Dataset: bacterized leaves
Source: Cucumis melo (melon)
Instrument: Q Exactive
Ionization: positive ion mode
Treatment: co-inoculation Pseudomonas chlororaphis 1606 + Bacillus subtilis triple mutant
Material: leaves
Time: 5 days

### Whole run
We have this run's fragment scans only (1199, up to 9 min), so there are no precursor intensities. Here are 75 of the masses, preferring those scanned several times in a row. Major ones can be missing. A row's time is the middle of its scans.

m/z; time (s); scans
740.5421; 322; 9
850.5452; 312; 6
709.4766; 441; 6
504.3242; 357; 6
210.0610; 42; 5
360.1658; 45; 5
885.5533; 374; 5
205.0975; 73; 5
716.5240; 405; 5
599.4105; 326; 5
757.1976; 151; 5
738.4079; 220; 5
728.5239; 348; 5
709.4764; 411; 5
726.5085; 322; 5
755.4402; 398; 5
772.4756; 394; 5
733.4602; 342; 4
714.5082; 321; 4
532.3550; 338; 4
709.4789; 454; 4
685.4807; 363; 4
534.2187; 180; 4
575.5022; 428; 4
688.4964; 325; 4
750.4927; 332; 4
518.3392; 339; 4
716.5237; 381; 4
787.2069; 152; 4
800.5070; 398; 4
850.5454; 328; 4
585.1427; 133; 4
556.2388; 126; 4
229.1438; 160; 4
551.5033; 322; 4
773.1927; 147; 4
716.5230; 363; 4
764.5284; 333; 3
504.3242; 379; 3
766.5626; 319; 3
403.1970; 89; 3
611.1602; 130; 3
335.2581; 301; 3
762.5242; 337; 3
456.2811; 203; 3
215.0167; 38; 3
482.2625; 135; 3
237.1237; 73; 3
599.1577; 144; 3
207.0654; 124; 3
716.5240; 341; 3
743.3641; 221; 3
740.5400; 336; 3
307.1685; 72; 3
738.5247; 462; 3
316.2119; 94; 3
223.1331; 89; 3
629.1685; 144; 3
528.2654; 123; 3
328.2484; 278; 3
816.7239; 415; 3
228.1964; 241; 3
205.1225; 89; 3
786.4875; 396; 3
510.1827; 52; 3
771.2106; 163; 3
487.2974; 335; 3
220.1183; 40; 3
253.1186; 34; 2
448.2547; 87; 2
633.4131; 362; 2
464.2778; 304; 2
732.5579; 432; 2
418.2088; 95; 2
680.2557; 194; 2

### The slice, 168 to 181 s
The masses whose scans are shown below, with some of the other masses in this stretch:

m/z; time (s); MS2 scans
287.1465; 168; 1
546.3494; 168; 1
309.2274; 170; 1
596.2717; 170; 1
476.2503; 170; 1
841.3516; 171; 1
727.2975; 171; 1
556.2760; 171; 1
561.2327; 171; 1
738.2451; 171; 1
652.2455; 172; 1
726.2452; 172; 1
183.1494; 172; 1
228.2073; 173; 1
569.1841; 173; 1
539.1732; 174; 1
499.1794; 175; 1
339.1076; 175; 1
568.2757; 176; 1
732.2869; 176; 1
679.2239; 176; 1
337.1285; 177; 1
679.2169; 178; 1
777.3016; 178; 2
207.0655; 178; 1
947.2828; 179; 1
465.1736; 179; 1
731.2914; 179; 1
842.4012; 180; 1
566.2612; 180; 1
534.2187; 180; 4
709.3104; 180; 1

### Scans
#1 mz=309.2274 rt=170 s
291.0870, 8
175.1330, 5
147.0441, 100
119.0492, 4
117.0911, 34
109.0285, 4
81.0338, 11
Tentative composition C15H33O6+.

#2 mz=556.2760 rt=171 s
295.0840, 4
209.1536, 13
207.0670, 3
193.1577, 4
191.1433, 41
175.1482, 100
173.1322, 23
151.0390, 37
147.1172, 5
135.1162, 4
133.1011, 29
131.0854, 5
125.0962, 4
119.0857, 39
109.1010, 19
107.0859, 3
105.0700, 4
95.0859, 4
C27H42NO11+; most likely C27H38O11 as [M+NH4]+. No structure assigned. Confidence 0.97. Class: Tannins.
Peak assignments:
  109.1010 = C8H13+
  119.0857 = C9H11+
  125.0962 = C8H13O+
  131.0854 = C10H11+
  133.1011 = C10H13+
  135.1162 = C10H15+
  147.1172 = C11H15+
  151.0390 = C8H7O3+
  173.1322 = C13H17+
  175.1482 = C13H19+
  191.1433 = C13H19O+
  209.1536 = C13H21O2+

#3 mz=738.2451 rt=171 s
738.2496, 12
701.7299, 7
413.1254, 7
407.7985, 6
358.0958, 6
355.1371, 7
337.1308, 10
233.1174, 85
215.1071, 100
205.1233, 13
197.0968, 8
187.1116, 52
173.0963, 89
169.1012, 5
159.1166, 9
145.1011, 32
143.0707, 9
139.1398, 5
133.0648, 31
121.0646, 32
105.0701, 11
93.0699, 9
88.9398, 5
Fragments with one fitting formula: 169.1012 C13H13+, 159.1166 C12H15+, 145.1011 C11H13+, 143.0707 C7H11O3+, 121.0646 C8H9O+, 105.0701 C8H9+, 93.0699 C7H9+. Ranked ion formulas (unconfirmed): C43H36N3O9+ 0.12. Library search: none.

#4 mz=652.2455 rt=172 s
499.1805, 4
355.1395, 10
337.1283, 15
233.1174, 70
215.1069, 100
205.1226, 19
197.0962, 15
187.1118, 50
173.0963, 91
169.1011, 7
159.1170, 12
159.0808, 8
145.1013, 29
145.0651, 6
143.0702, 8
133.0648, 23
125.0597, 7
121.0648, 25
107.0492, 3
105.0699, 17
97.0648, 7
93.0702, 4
C27H42NO17+; most likely C27H38O17 as [M+NH4]+. No structure assigned. Confidence 0.80.
Peak assignments:
  97.0648 = C6H9O+
  105.0699 = C8H9+
  121.0648 = C8H9O+
  125.0597 = C7H9O2+
  133.0648 = C9H9O+
  143.0702 = C7H11O3+
  145.0651 = C10H9O+
  145.1013 = C11H13+
  159.0808 = C11H11O+
  159.1170 = C12H15+
  169.1011 = C13H13+
  173.0963 = C12H13O+
  187.1118 = C13H15O+
  197.0962 = C14H13O+
  205.1226 = C13H17O2+
  215.1069 = C14H15O2+
  233.1174 = C14H17O3+
  337.1283 = C17H21O7+
  355.1395 = C17H23O8+

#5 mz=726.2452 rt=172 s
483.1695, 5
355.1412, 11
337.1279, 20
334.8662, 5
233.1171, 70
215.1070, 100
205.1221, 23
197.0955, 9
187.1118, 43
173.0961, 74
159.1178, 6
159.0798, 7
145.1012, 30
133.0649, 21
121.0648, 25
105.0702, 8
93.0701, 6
C29H44NO20+ fits the precursor's mass; [M+NH4]+ of C29H40O20. Structure not assigned.
Peak assignments:
  93.0701 = C7H9+
  105.0702 = C8H9+
  121.0648 = C8H9O+
  133.0649 = C9H9O+
  145.1012 = C11H13+
  159.0798 = C11H11O+
  159.1178 = C12H15+
  173.0961 = C12H13O+
  187.1118 = C13H15O+
  197.0955 = C14H13O+
  205.1221 = C13H17O2+
  215.1070 = C14H15O2+
  233.1171 = C14H17O3+
  337.1279 = C17H21O7+
  355.1412 = C20H21NO5+•
  483.1695 = C19H31O14+

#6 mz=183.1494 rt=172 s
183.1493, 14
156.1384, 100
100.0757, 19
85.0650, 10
C10H19N2O+; most likely C10H18N2O as [M+H]+. No structure assigned. Confidence 0.99.
Peak assignments:
  85.0650 = C5H9O+ loss of C5H10N2
  100.0757 = C5H10NO+ loss of C5H9N
  156.1384 = C9H18NO+ loss of HCN
  183.1493 = C10H19N2O+ precursor

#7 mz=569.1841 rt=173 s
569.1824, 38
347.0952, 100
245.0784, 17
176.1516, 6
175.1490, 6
C24H34NaO14+; most likely C24H34O14 as [M+Na]+. No structure assigned. Confidence 0.97.
Peak assignments:
  175.1490 = C13H19+
  245.0784 = C12H14NaO4+
  347.0952 = C12H20NaO10+
  569.1824 = C24H34NaO14+ precursor

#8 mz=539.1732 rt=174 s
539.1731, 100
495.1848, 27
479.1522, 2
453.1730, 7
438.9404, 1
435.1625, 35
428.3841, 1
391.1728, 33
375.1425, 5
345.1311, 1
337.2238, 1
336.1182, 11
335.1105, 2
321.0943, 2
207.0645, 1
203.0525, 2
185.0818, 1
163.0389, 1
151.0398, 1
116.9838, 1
C23H32NaO13+; most likely C23H32O13 as [M+Na]+. No structure assigned. This ion alone may not settle the call. Confidence 0.92.
Peak assignments:
  203.0525 = C6H12NaO6+
  321.0943 = C14H18NaO7+
  335.1105 = C15H20NaO7+
  336.1182 = C15H21NaO7+•
  345.1311 = C17H22NaO6+
  375.1425 = C18H24NaO7+
  391.1728 = C19H28NaO7+
  435.1625 = C20H28NaO9+
  453.1730 = C20H30NaO10+ loss of C3H2O3
  479.1522 = C21H28NaO11+ loss of C2H4O2
  495.1848 = C22H32NaO11+ loss of CO2
  539.1731 = C23H32NaO13+ precursor

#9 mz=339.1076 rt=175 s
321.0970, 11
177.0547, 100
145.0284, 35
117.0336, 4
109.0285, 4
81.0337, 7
Ion formula C16H19O8+; adduct and structure open. Confidence 1.00. Class: Cinnamic acids and derivatives.
Peak assignments:
  81.0337 = C5H5O+
  117.0336 = C8H5O+
  145.0284 = C9H5O2+
  177.0547 = C10H9O3+
  321.0970 = C16H17O7+ loss of H2O

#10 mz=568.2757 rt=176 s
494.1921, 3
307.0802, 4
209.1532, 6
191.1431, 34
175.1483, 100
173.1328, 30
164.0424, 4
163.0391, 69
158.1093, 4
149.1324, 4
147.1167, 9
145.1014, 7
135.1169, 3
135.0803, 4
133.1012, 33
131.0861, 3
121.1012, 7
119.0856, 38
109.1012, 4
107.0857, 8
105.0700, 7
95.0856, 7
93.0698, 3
C28H42NO11+; most likely C28H38O11 as [M+NH4]+. No structure assigned. Confidence 0.98.
Chance of each structure for C28H38O11 [M+NH4]+:
  CC(C=CC1(O)C(C)CC(=O)CC1(C)C)OC1OC(COC(=O)C=Cc2ccc(O)c(O)c2)C(O)C(O)C1O, p=0.17
  not listed, p=0.83
Peak assignments:
  95.0856 = C7H11+
  105.0700 = C8H9+
  107.0857 = C8H11+
  109.1012 = C8H13+
  119.0856 = C9H11+
  121.1012 = C9H13+
  133.1012 = C10H13+
  145.1014 = C11H13+
  147.1167 = C11H15+
  163.0391 = C9H7O3+
  173.1328 = C13H17+
  175.1483 = C13H19+
  191.1431 = C13H19O+
  209.1532 = C13H21O2+

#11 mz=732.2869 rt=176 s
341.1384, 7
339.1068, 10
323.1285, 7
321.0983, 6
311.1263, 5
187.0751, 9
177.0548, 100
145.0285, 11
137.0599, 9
C36H46NO15+; most likely C36H42O15 as [M+NH4]+. No structure assigned. Confidence 0.99. Class: Lignan glycosides.
Peak assignments:
  137.0599 = C8H9O2+
  145.0285 = C9H5O2+
  177.0548 = C10H9O3+
  187.0751 = C12H11O2+
  321.0983 = C16H17O7+
  323.1285 = C20H19O4+
  339.1068 = C16H19O8+
  341.1384 = C20H21O5+

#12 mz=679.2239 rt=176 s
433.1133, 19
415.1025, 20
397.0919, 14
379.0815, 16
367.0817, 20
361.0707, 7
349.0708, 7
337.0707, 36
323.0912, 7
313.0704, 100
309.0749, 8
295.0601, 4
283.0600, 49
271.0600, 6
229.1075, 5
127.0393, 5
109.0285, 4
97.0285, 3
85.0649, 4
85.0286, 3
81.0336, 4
C32H39O16+; most likely C32H38O16 as [M+H]+. No structure assigned. Confidence 0.99.
Peak assignments:
  81.0336 = C5H5O+
  127.0393 = C6H7O3+
  229.1075 = C11H17O5+
  271.0600 = C15H11O5+
  283.0600 = C16H11O5+
  295.0601 = C17H11O5+
  309.0749 = C18H13O5+
  313.0704 = C17H13O6+
  323.0912 = C19H15O5+
  337.0707 = C19H13O6+
  349.0708 = C20H13O6+
  361.0707 = C21H13O6+
  367.0817 = C20H15O7+
  379.0815 = C21H15O7+
  397.0919 = C21H17O8+
  415.1025 = C21H19O9+
  433.1133 = C21H21O10+

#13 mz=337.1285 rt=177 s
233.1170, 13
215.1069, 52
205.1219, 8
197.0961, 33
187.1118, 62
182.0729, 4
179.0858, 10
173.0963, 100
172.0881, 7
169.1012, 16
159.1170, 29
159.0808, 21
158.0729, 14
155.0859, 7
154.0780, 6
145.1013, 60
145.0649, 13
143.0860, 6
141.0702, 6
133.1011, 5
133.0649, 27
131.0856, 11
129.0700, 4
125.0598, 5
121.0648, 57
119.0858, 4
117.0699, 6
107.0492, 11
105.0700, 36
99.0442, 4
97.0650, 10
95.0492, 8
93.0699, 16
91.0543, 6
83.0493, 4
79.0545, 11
Ion formula C17H21O7+; adduct and structure open. Confidence 1.00.
Peak assignments:
  79.0545 = C6H7+
  83.0493 = C5H7O+
  91.0543 = C7H7+
  93.0699 = C7H9+
  95.0492 = C6H7O+
  97.0650 = C6H9O+
  105.0700 = C8H9+
  107.0492 = C7H7O+
  117.0699 = C9H9+
  121.0648 = C8H9O+
  125.0598 = C7H9O2+
  129.0700 = C10H9+
  131.0856 = C10H11+
  133.0649 = C9H9O+
  133.1011 = C10H13+
  141.0702 = C11H9+
  143.0860 = C11H11+
  145.0649 = C10H9O+
  145.1013 = C11H13+
  155.0859 = C12H11+
  158.0729 = C11H10O+•
  159.0808 = C11H11O+
  159.1170 = C12H15+
  169.1012 = C13H13+
  173.0963 = C12H13O+
  179.0858 = C14H11+
  187.1118 = C13H15O+
  197.0961 = C14H13O+
  205.1219 = C13H17O2+
  215.1069 = C14H15O2+
  233.1170 = C14H17O3+

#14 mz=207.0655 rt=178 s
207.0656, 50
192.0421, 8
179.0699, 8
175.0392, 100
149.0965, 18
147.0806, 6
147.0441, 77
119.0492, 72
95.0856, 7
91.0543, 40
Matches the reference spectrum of Sinapic acid. Formula C11H12O5, ion [M+H-H2O]+, structure COc1cc(C=CC(=O)O)cc(OC)c1O. A positional isomer or stereoisomer could give the same spectrum.
Peak assignments:
  91.0543 = C7H7+ benzyl/tropylium
  119.0492 = C8H7O+ loss of C3H4O3
  147.0441 = C9H7O2+ coumaroyl acylium
  175.0392 = C10H7O3+ loss of CH4O
  179.0699 = C10H11O3+ loss of CO
  207.0656 = C11H11O4+ precursor

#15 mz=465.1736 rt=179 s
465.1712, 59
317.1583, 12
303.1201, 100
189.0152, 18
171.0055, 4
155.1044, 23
C21H30NaO10+; most likely C21H30O10 as [M+Na]+. No structure assigned. Confidence 0.97.
Peak assignments:
  155.1044 = C7H16NaO2+
  189.0152 = C8H6NaO4+
  303.1201 = C15H20NaO5+
  317.1583 = C13H26NaO7+
  465.1712 = C21H30NaO10+ precursor

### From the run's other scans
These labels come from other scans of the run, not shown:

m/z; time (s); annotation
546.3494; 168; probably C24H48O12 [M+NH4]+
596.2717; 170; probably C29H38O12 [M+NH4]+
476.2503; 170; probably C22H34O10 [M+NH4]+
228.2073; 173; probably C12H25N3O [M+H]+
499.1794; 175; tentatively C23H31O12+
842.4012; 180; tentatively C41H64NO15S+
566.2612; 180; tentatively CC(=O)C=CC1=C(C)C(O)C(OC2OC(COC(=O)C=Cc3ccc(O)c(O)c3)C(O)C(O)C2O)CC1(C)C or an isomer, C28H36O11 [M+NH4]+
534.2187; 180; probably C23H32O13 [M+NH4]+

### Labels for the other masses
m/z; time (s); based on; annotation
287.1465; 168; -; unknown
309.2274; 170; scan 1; tentatively C15H33O6+
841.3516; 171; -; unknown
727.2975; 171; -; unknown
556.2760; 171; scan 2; probably C27H38O11 [M+NH4]+
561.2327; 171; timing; probably [M+Na]+ of the molecule that gives 556.2760 (C27H38O11)
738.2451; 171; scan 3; unknown
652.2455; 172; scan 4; probably C27H38O17 [M+NH4]+
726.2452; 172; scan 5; probably C29H40O20 [M+NH4]+
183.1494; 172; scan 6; probably C10H18N2O [M+H]+
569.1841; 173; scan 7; probably C24H34O14 [M+Na]+
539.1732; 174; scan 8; probably C23H32O13 [M+Na]+
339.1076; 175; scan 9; C16H19O8+
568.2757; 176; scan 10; probably C28H38O11 [M+NH4]+
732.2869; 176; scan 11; probably C36H42O15 [M+NH4]+
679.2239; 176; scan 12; probably C32H38O16 [M+H]+
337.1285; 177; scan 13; C17H21O7+
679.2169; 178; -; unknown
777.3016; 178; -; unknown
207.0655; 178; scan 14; putatively Sinapic acid, C11H12O5 [M+H-H2O]+
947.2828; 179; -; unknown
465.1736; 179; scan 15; probably C21H30O10 [M+Na]+
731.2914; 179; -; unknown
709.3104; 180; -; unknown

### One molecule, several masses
- At 171 s, 2 masses probably come from one molecule, C27H38O11: 556.2760 [M+NH4]+ and 561.2327 [M+Na]+.